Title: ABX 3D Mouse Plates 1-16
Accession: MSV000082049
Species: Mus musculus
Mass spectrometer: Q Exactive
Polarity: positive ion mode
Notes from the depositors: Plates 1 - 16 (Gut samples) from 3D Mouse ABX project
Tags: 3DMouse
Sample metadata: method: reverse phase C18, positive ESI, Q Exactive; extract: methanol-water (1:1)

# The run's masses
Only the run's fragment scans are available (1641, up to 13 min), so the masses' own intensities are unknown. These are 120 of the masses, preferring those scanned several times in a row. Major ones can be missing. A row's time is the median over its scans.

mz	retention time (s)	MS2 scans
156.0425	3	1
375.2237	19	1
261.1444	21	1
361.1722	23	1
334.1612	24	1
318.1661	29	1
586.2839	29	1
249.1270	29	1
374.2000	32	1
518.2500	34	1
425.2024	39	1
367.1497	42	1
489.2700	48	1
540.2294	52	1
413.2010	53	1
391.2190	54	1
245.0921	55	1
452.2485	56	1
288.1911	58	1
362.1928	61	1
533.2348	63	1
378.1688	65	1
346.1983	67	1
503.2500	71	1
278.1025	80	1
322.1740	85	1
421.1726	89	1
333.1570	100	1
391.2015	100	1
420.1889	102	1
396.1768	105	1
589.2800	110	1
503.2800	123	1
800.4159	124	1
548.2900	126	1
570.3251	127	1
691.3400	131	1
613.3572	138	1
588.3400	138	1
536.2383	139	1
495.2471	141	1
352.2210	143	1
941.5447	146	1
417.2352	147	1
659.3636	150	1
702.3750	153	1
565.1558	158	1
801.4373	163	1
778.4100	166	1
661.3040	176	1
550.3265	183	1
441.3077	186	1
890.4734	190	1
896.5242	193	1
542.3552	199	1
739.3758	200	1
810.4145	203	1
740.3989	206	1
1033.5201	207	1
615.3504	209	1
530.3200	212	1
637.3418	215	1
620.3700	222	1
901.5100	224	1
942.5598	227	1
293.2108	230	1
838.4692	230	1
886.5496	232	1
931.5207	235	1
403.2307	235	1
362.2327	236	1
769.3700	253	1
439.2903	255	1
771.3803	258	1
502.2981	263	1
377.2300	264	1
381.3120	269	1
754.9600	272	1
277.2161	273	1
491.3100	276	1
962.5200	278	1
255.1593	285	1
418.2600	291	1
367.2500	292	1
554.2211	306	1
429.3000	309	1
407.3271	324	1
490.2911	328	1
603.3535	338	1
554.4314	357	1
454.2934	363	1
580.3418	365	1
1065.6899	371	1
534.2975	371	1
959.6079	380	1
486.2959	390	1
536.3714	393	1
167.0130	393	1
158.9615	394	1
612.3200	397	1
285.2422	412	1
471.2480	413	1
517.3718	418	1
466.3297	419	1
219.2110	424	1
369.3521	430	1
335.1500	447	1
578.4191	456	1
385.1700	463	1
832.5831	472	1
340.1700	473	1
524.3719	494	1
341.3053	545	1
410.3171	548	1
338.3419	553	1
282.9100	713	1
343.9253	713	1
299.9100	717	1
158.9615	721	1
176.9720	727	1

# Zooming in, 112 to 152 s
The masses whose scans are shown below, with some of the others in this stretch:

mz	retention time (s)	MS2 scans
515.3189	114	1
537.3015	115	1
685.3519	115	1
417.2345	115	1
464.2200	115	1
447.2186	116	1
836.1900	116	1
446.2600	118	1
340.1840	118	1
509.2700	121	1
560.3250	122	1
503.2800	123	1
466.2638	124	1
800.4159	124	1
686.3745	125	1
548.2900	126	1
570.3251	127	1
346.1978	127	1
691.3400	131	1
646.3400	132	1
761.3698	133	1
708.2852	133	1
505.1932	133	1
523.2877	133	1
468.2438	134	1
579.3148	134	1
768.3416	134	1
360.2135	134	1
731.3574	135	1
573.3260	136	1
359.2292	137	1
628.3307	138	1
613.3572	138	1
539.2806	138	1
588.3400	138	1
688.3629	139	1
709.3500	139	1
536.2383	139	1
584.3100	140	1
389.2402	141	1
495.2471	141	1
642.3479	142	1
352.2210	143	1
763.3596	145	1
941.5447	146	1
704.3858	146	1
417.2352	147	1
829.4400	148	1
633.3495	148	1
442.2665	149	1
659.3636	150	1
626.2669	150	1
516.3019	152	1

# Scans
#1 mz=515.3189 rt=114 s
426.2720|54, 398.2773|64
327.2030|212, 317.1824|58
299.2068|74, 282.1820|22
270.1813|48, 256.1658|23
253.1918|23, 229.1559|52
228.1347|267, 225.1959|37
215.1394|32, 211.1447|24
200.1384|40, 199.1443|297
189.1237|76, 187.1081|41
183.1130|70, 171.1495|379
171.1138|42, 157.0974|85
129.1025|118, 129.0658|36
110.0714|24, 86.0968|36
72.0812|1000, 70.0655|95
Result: C23H43N6O7+; most likely C23H42N6O7 as [M+H]+. No structure assigned. Estimated probability 0.82. Likely class: Carboxylic acids and derivatives.
Peak formulas, by exact mass:
- m/z 426.2720 C20H36N5O5+
- m/z 398.2773 C19H36N5O4+
- m/z 327.2030 C15H27N4O4+
- m/z 317.1824 C13H25N4O5+
- m/z 270.1813 C13H24N3O3+
- m/z 229.1559 C11H21N2O3+
- m/z 228.1347 C10H18N3O3+
- m/z 199.1443 C10H19N2O2+
- m/z 189.1237 C8H17N2O3+
- m/z 187.1081 C8H15N2O3+
- m/z 183.1130 C9H15N2O2+
- m/z 171.1495 C9H19N2O+
- m/z 171.1138 C8H15N2O2+
- m/z 157.0974 C7H13N2O2+
- m/z 129.1025 C6H13N2O+
- m/z 72.0812 C4H10N+
- m/z 70.0655 C4H8N+
Structure candidates for C23H42N6O7 [M+H]+, most likely first:
- CC(NC(=O)C(NC(=O)C(C)NC(=O)CNC(=O)C(NC(=O)C(N)C(C)C)C(C)C)C(C)C)C(=O)O (in silico) 0.13
- none of these 0.87

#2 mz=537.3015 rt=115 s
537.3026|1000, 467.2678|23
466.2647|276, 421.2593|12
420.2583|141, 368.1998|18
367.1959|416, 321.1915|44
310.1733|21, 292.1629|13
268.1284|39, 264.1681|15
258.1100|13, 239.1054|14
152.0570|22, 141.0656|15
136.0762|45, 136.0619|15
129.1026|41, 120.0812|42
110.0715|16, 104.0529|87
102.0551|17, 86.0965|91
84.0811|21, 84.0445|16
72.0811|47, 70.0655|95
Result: Elutes with scan 1, and together they fit one molecule, C23H42N6O7, as [M+H]+ there and [M+Na]+ here. So this ion is probably C23H42N6NaO7+.
Peak formulas, by exact mass:
- m/z 537.3026 precursor
- m/z 466.2647 C20H37N5NaO6+
- m/z 420.2583 C19H35N5NaO4+
- m/z 367.1959 C15H28N4NaO5+
- m/z 152.0570 C5H6N5O+
- m/z 136.0762 C8H10NO+
- m/z 129.1026 C6H13N2O+
- m/z 120.0812 C8H10N+
- m/z 102.0551 C4H8NO2+
- m/z 86.0965 C5H12N+
- m/z 84.0811 C5H10N+
- m/z 72.0811 C4H10N+
- m/z 70.0655 C4H8N+

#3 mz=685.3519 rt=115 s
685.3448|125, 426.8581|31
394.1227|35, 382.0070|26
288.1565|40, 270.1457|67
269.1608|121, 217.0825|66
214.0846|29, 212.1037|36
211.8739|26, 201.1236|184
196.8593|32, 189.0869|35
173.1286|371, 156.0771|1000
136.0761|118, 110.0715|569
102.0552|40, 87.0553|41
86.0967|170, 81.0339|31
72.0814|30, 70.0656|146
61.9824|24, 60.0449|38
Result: C29H49N8O11+; most likely C29H48N8O11 as [M+H]+. No structure assigned. Estimated probability 0.77.
Peak formulas, by exact mass:
- m/z 685.3448 precursor
- m/z 217.0825 C8H13N2O5+
- m/z 201.1236 C9H17N2O3+
- m/z 173.1286 C8H17N2O2+
- m/z 156.0771 C6H10N3O2+
- m/z 136.0761 C8H10NO+
- m/z 110.0715 C5H8N3+
- m/z 102.0552 C4H8NO2+
- m/z 87.0553 C3H7N2O+
- m/z 86.0967 C5H12N+
- m/z 70.0656 C4H8N+

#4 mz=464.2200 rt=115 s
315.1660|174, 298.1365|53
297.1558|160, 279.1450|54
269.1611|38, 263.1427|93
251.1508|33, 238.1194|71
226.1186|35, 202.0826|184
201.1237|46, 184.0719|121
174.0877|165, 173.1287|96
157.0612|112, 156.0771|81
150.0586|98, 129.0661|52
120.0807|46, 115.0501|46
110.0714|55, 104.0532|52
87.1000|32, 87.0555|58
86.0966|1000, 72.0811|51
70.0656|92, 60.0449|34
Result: C18H34N5O7S+; most likely C18H33N5O7S as [M+H]+. No structure assigned. Estimated probability 0.85.
Peak formulas, by exact mass:
- m/z 315.1660 C13H23N4O5+
- m/z 298.1365 C8H20N5O7+
- m/z 297.1558 C13H21N4O4+
- m/z 263.1427 C11H23N2O3S+
- m/z 238.1194 C11H16N3O3+
- m/z 202.0826 C7H12N3O4+
- m/z 201.1237 C9H17N2O3+
- m/z 184.0719 C7H10N3O3+
- m/z 174.0877 C6H12N3O3+
- m/z 173.1287 C8H17N2O2+
- m/z 157.0612 C6H9N2O3+
- m/z 156.0771 C6H10N3O2+
- m/z 150.0586 C5H12NO2S+
- m/z 129.0661 C5H9N2O2+
- m/z 120.0807 C8H10N+
- m/z 115.0501 C4H7N2O2+
- m/z 110.0714 C5H8N3+
- m/z 104.0532 C4H10NS+
- m/z 87.0555 C3H7N2O+
- m/z 86.0966 C5H12N+
- m/z 72.0811 C4H10N+
- m/z 70.0656 C4H8N+
Structure candidates for C18H33N5O7S [M+H]+, most likely first:
- CCC(C)C(NC(=O)C(CO)NC(=O)C(N)CC(N)=O)C(=O)NC(CCSC)C(=O)O (in silico) 0.10
- CSCCC(NC(=O)C(CC(C)C)NC(=O)C(CO)NC(=O)C(N)CC(N)=O)C(=O)O (in silico) 0.06
- none of these 0.84

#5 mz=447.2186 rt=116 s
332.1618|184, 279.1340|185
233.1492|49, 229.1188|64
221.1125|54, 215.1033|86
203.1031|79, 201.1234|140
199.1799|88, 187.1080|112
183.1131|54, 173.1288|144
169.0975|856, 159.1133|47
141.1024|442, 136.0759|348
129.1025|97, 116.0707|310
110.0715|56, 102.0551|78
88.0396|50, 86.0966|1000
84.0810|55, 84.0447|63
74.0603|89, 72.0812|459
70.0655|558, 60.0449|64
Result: Fragments with one fitting formula: 173.1288 C8H17N2O2+, 169.0975 C8H13N2O2+, 141.1024 C7H13N2O+, 136.0759 C8H10NO+, 129.1025 C6H13N2O+, 116.0707 C5H10NO2+, 110.0715 C5H8N3+, 102.0551 C4H8NO2+, 88.0396 C3H6NO2+, 86.0966 C5H12N+, 84.0810 C5H10N+, 84.0447 C4H6NO+, 74.0603 C3H8NO+, 72.0812 C4H10N+, 70.0655 C4H8N+, 60.0449 C2H6NO+. Possible markers: 136.0759 (tyrosine immonium), 86.0966 (leucine or isoleucine immonium), 70.0655 (proline immonium). Formula: undetermined. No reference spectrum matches.

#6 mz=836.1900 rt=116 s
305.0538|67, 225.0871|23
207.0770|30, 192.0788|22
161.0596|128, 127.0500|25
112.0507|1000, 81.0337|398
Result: Ion formula probably C29H40N7O18P2+. Estimated probability 0.56. Likely class: Pyrimidine nucleotides.
Peak formulas, by exact mass:
- m/z 112.0507 C4H6N3O+
- m/z 81.0337 C5H5O+
Structure candidates for C29H39N7O18P2 [M+H]+, most likely first:
- Cc1cn(C2CC(O)C(COP(=O)(O)OC3CC(n4ccc(N)nc4=O)OC3COP(=O)(O)OC3CC(n4cc(C)c(=O)[nH]c4=O)OC3CO)O2)c(=O)[nH]c1=O 0.23
- Cc1cn(C2CC(OP(=O)(O)OCC3OC(n4cc(C)c(=O)[nH]c4=O)CC3OP(=O)(O)OCC3OC(n4ccc(N)nc4=O)CC3O)C(CO)O2)c(=O)[nH]c1=O 0.20
- Cc1cn(C2CC(O)C(COP(=O)(O)OC3CC(n4cc(C)c(=O)[nH]c4=O)OC3COP(=O)(O)OC3CC(n4ccc(N)nc4=O)OC3CO)O2)c(=O)[nH]c1=O (in silico) 0.03
- none of these 0.54

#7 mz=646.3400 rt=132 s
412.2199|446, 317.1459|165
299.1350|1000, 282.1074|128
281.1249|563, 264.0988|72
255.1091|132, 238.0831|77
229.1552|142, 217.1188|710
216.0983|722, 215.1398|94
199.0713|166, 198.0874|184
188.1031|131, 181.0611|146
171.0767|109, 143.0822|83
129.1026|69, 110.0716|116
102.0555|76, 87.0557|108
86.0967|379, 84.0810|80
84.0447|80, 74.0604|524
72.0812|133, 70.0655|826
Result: Ion formula probably C27H48N7O11+. Estimated probability 0.58.
Peak formulas, by exact mass:
- m/z 281.1249 C12H17N4O4+
- m/z 255.1091 C10H15N4O4+
- m/z 229.1552 C11H21N2O3+
- m/z 217.1188 C9H17N2O4+
- m/z 216.0983 C8H14N3O4+
- m/z 215.1398 C10H19N2O3+
- m/z 199.0713 C8H11N2O4+
- m/z 198.0874 C8H12N3O3+
- m/z 188.1031 C7H14N3O3+
- m/z 181.0611 C8H9N2O3+
- m/z 171.0767 C7H11N2O3+
- m/z 143.0822 C6H11N2O2+
- m/z 129.1026 C6H13N2O+
- m/z 110.0716 C5H8N3+
- m/z 102.0555 C4H8NO2+
- m/z 87.0557 C3H7N2O+
- m/z 86.0967 C5H12N+
- m/z 84.0810 C5H10N+
- m/z 84.0447 C4H6NO+
- m/z 74.0604 C3H8NO+
- m/z 72.0812 C4H10N+
- m/z 70.0655 C4H8N+

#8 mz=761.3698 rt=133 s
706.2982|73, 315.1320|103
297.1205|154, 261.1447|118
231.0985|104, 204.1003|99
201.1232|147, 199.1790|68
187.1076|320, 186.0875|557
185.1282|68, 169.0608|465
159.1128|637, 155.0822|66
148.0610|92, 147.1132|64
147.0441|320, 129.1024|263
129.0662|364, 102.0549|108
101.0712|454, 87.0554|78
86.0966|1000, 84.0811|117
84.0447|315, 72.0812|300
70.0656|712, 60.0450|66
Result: C31H53N8O14+; most likely C31H52N8O14 as [M+H]+. No structure assigned. A better scan would help confirm this. Estimated probability 0.74.
Peak formulas, by exact mass:
- m/z 315.1320 C13H15N8O2+
- m/z 261.1447 C11H21N2O5+
- m/z 204.1003 C8H10N7+
- m/z 201.1232 C9H17N2O3+
- m/z 187.1076 C8H15N2O3+
- m/z 186.0875 C7H12N3O3+
- m/z 185.1282 C9H17N2O2+
- m/z 169.0608 C7H9N2O3+
- m/z 159.1128 C7H15N2O2+
- m/z 155.0822 C7H11N2O2+
- m/z 148.0610 C5H10NO4+
- m/z 147.1132 C6H15N2O2+
- m/z 147.0441 C9H7O2+
- m/z 129.1024 C6H13N2O+
- m/z 129.0662 C5H9N2O2+
- m/z 102.0549 C4H8NO2+
- m/z 101.0712 C4H9N2O+
- m/z 87.0554 C3H7N2O+
- m/z 86.0966 C5H12N+
- m/z 84.0811 C5H10N+
- m/z 84.0447 C4H6NO+
- m/z 72.0812 C4H10N+
- m/z 70.0656 C4H8N+
- m/z 60.0450 C2H6NO+

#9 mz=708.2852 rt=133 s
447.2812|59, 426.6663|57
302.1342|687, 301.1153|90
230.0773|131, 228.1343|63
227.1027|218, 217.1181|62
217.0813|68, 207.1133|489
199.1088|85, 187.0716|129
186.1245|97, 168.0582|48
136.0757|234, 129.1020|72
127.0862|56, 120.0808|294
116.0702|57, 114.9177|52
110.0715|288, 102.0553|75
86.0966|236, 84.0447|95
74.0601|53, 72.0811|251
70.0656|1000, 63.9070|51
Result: Fragments with one fitting formula: 136.0757 C8H10NO+, 120.0808 C8H10N+, 116.0702 C5H10NO2+, 110.0715 C5H8N3+, 102.0553 C4H8NO2+, 86.0966 C5H12N+, 84.0447 C4H6NO+, 74.0601 C3H8NO+, 72.0811 C4H10N+, 70.0656 C4H8N+. Possible markers: 136.0757 (tyrosine immonium), 120.0808 (phenylalanine immonium), 110.0715 (histidine immonium). Formula: undetermined. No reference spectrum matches.

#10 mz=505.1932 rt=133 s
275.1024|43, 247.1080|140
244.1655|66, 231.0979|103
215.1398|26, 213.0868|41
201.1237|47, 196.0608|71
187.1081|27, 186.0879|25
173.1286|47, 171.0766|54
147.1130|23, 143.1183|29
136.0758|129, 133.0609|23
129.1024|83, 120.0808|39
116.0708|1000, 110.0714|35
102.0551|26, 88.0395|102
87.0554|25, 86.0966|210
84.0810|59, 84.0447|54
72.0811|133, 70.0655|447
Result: The ion is C23H29N4O9+. Estimated probability 1.00. Likely class: Polypeptides.
Peak formulas, by exact mass:
- m/z 275.1024 C14H15N2O4+
- m/z 247.1080 C13H15N2O3+
- m/z 244.1655 C11H22N3O3+
- m/z 231.0979 C9H15N2O5+
- m/z 213.0868 C9H13N2O4+
- m/z 201.1237 C9H17N2O3+
- m/z 196.0608 C9H10NO4+
- m/z 173.1286 C8H17N2O2+
- m/z 171.0766 C7H11N2O3+
- m/z 136.0758 C8H10NO+
- m/z 129.1024 C6H13N2O+
- m/z 116.0708 C5H10NO2+
- m/z 88.0395 C3H6NO2+
- m/z 86.0966 C5H12N+
- m/z 84.0810 C5H10N+
- m/z 84.0447 C4H6NO+
- m/z 72.0811 C4H10N+
- m/z 70.0655 C4H8N+

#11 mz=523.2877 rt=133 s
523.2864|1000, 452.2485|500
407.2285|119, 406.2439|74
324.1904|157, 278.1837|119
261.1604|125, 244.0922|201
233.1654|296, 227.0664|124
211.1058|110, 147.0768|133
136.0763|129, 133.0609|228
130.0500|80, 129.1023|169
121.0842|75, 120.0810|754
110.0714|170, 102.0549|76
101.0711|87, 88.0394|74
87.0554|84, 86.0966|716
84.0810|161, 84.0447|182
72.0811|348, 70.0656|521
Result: Ion formula probably C22H40N6NaO7+. Another ion of the same compound would help confirm this. Estimated probability 0.63.
Peak formulas, by exact mass:
- m/z 523.2864 precursor
- m/z 452.2485 C19H35N5NaO6+
- m/z 406.2439 C18H33N5NaO4+
- m/z 324.1904 C14H27N3NaO4+
- m/z 261.1604 C15H21N2O2+
- m/z 233.1654 C14H21N2O+
- m/z 211.1058 C8H16N2NaO3+
- m/z 147.0768 C5H11N2O3+
- m/z 136.0763 C8H10NO+
- m/z 133.0609 C4H9N2O3+
- m/z 130.0500 C5H8NO3+
- m/z 129.1023 C6H13N2O+
- m/z 120.0810 C8H10N+
- m/z 110.0714 C5H8N3+
- m/z 102.0549 C4H8NO2+
- m/z 101.0711 C4H9N2O+
- m/z 88.0394 C3H6NO2+
- m/z 87.0554 C3H7N2O+
- m/z 86.0966 C5H12N+
- m/z 84.0810 C5H10N+
- m/z 84.0447 C4H6NO+
- m/z 72.0811 C4H10N+
- m/z 70.0656 C4H8N+

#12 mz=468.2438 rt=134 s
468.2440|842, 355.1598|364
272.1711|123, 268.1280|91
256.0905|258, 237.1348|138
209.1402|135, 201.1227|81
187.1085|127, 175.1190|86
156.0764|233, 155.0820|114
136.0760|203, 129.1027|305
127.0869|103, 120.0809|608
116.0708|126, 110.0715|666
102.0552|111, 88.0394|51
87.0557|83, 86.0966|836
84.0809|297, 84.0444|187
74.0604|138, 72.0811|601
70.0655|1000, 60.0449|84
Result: C19H35N5NaO7+; most likely C19H35N5O7 as [M+Na]+. No structure assigned. Another ion of the same compound would help confirm this. Estimated probability 0.88.
Peak formulas, by exact mass:
- m/z 468.2440 precursor
- m/z 355.1598 C13H24N4NaO6+
- m/z 268.1280 C10H19N3NaO4+
- m/z 256.0905 C8H15N3NaO5+
- m/z 237.1348 C11H17N4O2+
- m/z 209.1402 C10H17N4O+
- m/z 187.1085 C8H15N2O3+
- m/z 175.1190 C6H15N4O2+
- m/z 156.0764 C6H10N3O2+
- m/z 155.0820 C7H11N2O2+
- m/z 136.0760 C8H10NO+
- m/z 129.1027 C6H13N2O+
- m/z 127.0869 C6H11N2O+
- m/z 120.0809 C8H10N+
- m/z 116.0708 C5H10NO2+
- m/z 110.0715 C5H8N3+
- m/z 102.0552 C4H8NO2+
- m/z 88.0394 C3H6NO2+
- m/z 87.0557 C3H7N2O+
- m/z 86.0966 C5H12N+
- m/z 84.0809 C5H10N+
- m/z 84.0444 C4H6NO+
- m/z 74.0604 C3H8NO+
- m/z 72.0811 C4H10N+
- m/z 70.0655 C4H8N+
- m/z 60.0449 C2H6NO+

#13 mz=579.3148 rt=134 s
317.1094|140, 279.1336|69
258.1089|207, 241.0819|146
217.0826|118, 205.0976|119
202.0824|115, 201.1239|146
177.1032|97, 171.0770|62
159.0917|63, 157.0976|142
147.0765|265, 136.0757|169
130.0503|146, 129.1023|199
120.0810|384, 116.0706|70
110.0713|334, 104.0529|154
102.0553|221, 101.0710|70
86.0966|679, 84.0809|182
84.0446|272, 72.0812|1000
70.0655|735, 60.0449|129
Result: Ion formula probably C27H43N6O8+. Another ion of the same compound would help confirm this. Estimated probability 0.89.
Peak formulas, by exact mass:
- m/z 317.1094 C11H17N4O7+
- m/z 279.1336 C14H19N2O4+
- m/z 258.1089 C10H16N3O5+
- m/z 241.0819 C10H13N2O5+
- m/z 217.0826 C8H13N2O5+
- m/z 205.0976 C11H13N2O2+
- m/z 202.0824 C7H12N3O4+
- m/z 201.1239 C9H17N2O3+
- m/z 177.1032 C10H13N2O+
- m/z 171.0770 C7H11N2O3+
- m/z 159.0917 C10H11N2+
- m/z 157.0976 C7H13N2O2+
- m/z 147.0765 C5H11N2O3+
- m/z 136.0757 C8H10NO+
- m/z 130.0503 C5H8NO3+
- m/z 129.1023 C6H13N2O+
- m/z 120.0810 C8H10N+
- m/z 116.0706 C5H10NO2+
- m/z 110.0713 C5H8N3+
- m/z 102.0553 C4H8NO2+
- m/z 101.0710 C4H9N2O+
- m/z 86.0966 C5H12N+
- m/z 84.0809 C5H10N+
- m/z 84.0446 C4H6NO+
- m/z 72.0812 C4H10N+
- m/z 70.0655 C4H8N+
- m/z 60.0449 C2H6NO+

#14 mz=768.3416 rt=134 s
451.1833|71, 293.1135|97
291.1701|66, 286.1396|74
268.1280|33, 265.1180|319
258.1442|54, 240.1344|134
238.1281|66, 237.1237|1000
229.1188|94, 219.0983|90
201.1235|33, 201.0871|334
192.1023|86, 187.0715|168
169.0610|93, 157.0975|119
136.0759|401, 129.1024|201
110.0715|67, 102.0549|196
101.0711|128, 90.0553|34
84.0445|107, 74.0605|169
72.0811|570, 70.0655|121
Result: C33H50N7O14+; most likely C33H49N7O14 as [M+H]+. No structure assigned. Estimated probability 0.89. Likely class: Polypeptides.
Peak formulas, by exact mass:
- m/z 293.1135 C14H17N2O5+
- m/z 291.1701 C16H23N2O3+
- m/z 286.1396 C12H20N3O5+
- m/z 265.1180 C13H17N2O4+
- m/z 240.1344 C11H18N3O3+
- m/z 237.1237 C12H17N2O3+
- m/z 229.1188 C10H17N2O4+
- m/z 201.0871 C8H13N2O4+
- m/z 192.1023 C11H14NO2+
- m/z 187.0715 C7H11N2O4+
- m/z 169.0610 C7H9N2O3+
- m/z 157.0975 C7H13N2O2+
- m/z 136.0759 C8H10NO+
- m/z 129.1024 C6H13N2O+
- m/z 110.0715 C5H8N3+
- m/z 102.0549 C4H8NO2+
- m/z 101.0711 C4H9N2O+
- m/z 84.0445 C4H6NO+
- m/z 74.0605 C3H8NO+
- m/z 72.0811 C4H10N+
- m/z 70.0655 C4H8N+
Structure candidates for C33H49N7O14 [M+H]+, most likely first:
- CC(NC(=O)C(CCC(=O)O)NC(=O)C(NC(=O)CNC(=O)C(CCC(=O)O)NC(=O)C(Cc1ccc(O)cc1)NC(=O)C(N)C(C)O)C(C)C)C(=O)O (in silico) 0.17
- none of these 0.83

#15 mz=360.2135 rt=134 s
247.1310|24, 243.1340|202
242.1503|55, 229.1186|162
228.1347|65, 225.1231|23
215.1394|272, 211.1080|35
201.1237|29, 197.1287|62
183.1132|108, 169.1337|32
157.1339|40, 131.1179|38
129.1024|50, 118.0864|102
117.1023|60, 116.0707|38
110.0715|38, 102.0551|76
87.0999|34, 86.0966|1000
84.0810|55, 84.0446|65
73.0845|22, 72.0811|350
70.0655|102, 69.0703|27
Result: C16H30N3O6+; most likely C16H29N3O6 as [M+H]+. No structure assigned. Estimated probability 0.97.
Peak formulas, by exact mass:
- m/z 243.1340 C11H19N2O4+
- m/z 242.1503 C11H20N3O3+
- m/z 229.1186 C10H17N2O4+
- m/z 228.1347 C10H18N3O3+
- m/z 215.1394 C10H19N2O3+
- m/z 197.1287 C10H17N2O2+
- m/z 183.1132 C9H15N2O2+
- m/z 157.1339 C8H17N2O+
- m/z 129.1024 C6H13N2O+
- m/z 118.0864 C5H12NO2+
- m/z 117.1023 C5H13N2O+
- m/z 102.0551 C4H8NO2+
- m/z 86.0966 C5H12N+
- m/z 84.0810 C5H10N+
- m/z 84.0446 C4H6NO+
- m/z 72.0811 C4H10N+
- m/z 70.0655 C4H8N+
Structure candidates for C16H29N3O6 [M+H]+, most likely first:
- Val-Glu-Ile, CCC(C)C(NC(=O)C(CCC(=O)O)NC(=O)C(N)C(C)C)C(=O)O 0.07
- Glu-Val-Ile, CCC(C)C(NC(=O)C(NC(=O)C(N)CCC(=O)O)C(C)C)C(=O)O 0.03
- none of these 0.90

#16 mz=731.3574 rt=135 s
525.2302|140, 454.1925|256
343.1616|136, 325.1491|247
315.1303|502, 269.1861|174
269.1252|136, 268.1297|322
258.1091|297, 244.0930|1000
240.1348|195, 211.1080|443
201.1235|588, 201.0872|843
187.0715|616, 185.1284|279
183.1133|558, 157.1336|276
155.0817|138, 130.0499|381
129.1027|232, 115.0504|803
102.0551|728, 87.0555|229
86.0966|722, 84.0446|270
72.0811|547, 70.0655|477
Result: C30H51N8O13+; most likely C30H50N8O13 as [M+H]+. No structure assigned. Estimated probability 0.84.
Peak formulas, by exact mass:
- m/z 325.1491 C13H25O9+
- m/z 269.1861 C14H25N2O3+
- m/z 268.1297 C12H18N3O4+
- m/z 258.1091 C10H16N3O5+
- m/z 244.0930 C9H14N3O5+
- m/z 240.1348 C11H18N3O3+
- m/z 211.1080 C10H15N2O3+
- m/z 201.1235 C9H17N2O3+
- m/z 201.0872 C8H13N2O4+
- m/z 187.0715 C7H11N2O4+
- m/z 185.1284 C9H17N2O2+
- m/z 183.1133 C9H15N2O2+
- m/z 157.1336 C8H17N2O+
- m/z 155.0817 C7H11N2O2+
- m/z 130.0499 C5H8NO3+
- m/z 129.1027 C6H13N2O+
- m/z 115.0504 C4H7N2O2+
- m/z 102.0551 C4H8NO2+
- m/z 87.0555 C3H7N2O+
- m/z 86.0966 C5H12N+
- m/z 84.0446 C4H6NO+
- m/z 72.0811 C4H10N+
- m/z 70.0655 C4H8N+

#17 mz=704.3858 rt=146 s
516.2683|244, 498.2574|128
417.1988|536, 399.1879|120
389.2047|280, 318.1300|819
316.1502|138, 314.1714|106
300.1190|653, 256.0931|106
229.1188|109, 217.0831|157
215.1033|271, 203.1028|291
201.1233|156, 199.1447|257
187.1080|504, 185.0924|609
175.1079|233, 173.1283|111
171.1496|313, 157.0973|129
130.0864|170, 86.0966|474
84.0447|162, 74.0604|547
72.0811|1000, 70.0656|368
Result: Fragments with one fitting formula: 171.1496 C9H19N2O+, 157.0973 C7H13N2O2+, 130.0864 C6H12NO2+, 86.0966 C5H12N+, 84.0447 C4H6NO+, 74.0604 C3H8NO+, 72.0811 C4H10N+, 70.0656 C4H8N+. Possible markers: 86.0966 (leucine or isoleucine immonium), 84.0447 (glutamate or glutamine fragment), 70.0656 (proline immonium). Formula: undetermined. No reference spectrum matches.

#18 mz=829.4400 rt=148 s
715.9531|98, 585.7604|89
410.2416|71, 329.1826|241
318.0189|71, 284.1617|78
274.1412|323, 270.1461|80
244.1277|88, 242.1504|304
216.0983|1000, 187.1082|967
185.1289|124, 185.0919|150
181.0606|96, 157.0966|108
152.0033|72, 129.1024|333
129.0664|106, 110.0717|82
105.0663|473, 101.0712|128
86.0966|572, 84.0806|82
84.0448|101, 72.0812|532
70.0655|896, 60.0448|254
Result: Fragments with one fitting formula: 129.1024 C6H13N2O+, 129.0664 C5H9N2O2+, 110.0717 C5H8N3+, 105.0663 C3H9N2O2+, 101.0712 C4H9N2O+, 86.0966 C5H12N+, 84.0806 C5H10N+, 84.0448 C4H6NO+, 72.0812 C4H10N+, 70.0655 C4H8N+, 60.0448 C2H6NO+. Possible markers: 86.0966 (leucine or isoleucine immonium), 70.0655 (proline immonium). Formula: undetermined. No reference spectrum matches.

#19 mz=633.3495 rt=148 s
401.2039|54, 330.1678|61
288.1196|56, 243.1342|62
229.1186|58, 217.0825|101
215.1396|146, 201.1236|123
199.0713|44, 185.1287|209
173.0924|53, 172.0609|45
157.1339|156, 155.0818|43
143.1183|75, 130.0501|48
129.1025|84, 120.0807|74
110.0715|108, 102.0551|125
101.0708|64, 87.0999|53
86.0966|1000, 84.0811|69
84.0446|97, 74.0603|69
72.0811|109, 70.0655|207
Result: Fragments with one fitting formula: 173.0924 C7H13N2O3+, 157.1339 C8H17N2O+, 143.1183 C7H15N2O+, 129.1025 C6H13N2O+, 120.0807 C8H10N+, 110.0715 C5H8N3+, 102.0551 C4H8NO2+, 101.0708 C4H9N2O+, 86.0966 C5H12N+, 84.0811 C5H10N+, 84.0446 C4H6NO+, 74.0603 C3H8NO+, 72.0811 C4H10N+, 70.0655 C4H8N+. Possible markers: 86.0966 (leucine or isoleucine immonium), 70.0655 (proline immonium). Formula candidates: C32H49N4O9+, score 0.14. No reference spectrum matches.

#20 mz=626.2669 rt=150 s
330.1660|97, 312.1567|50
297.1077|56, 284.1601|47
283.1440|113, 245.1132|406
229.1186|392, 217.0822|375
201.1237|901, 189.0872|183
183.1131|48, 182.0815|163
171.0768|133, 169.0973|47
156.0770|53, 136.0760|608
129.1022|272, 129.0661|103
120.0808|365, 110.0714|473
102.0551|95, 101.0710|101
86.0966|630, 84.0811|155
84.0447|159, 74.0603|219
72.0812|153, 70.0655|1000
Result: The ion is C27H40N5O12+. Estimated probability 1.00.
Peak formulas, by exact mass:
- m/z 330.1660 C14H24N3O6+
- m/z 312.1567 C14H22N3O5+
- m/z 297.1077 C13H17N2O6+
- m/z 284.1601 C13H22N3O4+
- m/z 283.1440 C17H19N2O2+
- m/z 245.1132 C10H17N2O5+
- m/z 229.1186 C10H17N2O4+
- m/z 217.0822 C8H13N2O5+
- m/z 201.1237 C9H17N2O3+
- m/z 189.0872 C7H13N2O4+
- m/z 183.1131 C9H15N2O2+
- m/z 182.0815 C9H12NO3+
- m/z 171.0768 C7H11N2O3+
- m/z 169.0973 C8H13N2O2+
- m/z 156.0770 C6H10N3O2+
- m/z 136.0760 C8H10NO+
- m/z 129.1022 C6H13N2O+
- m/z 129.0661 C5H9N2O2+
- m/z 120.0808 C8H10N+
- m/z 110.0714 C5H8N3+
- m/z 102.0551 C4H8NO2+
- m/z 101.0710 C4H9N2O+
- m/z 86.0966 C5H12N+
- m/z 84.0811 C5H10N+
- m/z 84.0447 C4H6NO+
- m/z 74.0603 C3H8NO+
- m/z 72.0812 C4H10N+
- m/z 70.0655 C4H8N+

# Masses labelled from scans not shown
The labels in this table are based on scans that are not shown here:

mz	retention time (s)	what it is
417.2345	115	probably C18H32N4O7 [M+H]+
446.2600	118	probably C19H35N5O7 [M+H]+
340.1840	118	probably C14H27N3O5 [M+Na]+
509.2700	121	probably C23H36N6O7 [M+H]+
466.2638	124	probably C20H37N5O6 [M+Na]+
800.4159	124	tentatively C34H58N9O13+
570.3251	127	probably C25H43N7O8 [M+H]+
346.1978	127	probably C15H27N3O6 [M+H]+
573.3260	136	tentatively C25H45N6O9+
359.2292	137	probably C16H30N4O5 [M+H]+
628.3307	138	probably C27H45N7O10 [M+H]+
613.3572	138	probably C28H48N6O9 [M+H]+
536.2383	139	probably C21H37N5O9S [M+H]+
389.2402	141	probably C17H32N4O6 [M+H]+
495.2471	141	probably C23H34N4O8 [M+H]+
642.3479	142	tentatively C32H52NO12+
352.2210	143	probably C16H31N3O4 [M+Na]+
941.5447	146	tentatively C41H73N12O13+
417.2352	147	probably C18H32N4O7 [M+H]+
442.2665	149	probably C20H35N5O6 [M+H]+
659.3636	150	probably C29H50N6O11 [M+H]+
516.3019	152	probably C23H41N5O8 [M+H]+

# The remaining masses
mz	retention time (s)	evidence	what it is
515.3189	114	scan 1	probably C23H42N6O7 [M+H]+
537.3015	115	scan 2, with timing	probably [M+Na]+ of the molecule that gives 515.3189 (C23H42N6O7)
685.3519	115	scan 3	probably C29H48N8O11 [M+H]+
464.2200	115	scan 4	probably C18H33N5O7S [M+H]+
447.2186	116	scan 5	no label
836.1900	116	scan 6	tentatively C29H40N7O18P2+
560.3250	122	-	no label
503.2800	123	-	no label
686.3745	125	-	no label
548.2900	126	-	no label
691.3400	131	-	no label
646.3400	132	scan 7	tentatively C27H48N7O11+
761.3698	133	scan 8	probably C31H52N8O14 [M+H]+
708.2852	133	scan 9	no label
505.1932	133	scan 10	C23H29N4O9+
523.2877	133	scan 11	tentatively C22H40N6NaO7+
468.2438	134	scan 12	probably C19H35N5O7 [M+Na]+
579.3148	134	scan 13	tentatively C27H43N6O8+
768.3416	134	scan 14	probably C33H49N7O14 [M+H]+
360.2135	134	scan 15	probably C16H29N3O6 [M+H]+
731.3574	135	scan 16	probably C30H50N8O13 [M+H]+
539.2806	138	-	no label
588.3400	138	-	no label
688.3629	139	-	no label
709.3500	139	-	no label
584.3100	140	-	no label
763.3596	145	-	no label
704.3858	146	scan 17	no label
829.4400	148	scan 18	no label
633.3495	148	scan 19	no label
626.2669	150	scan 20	C27H40N5O12+

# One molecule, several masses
- At 114 s, 2 masses probably come from one molecule, C23H42N6O7: 515.3189 [M+H]+ and 537.3015 [M+Na]+.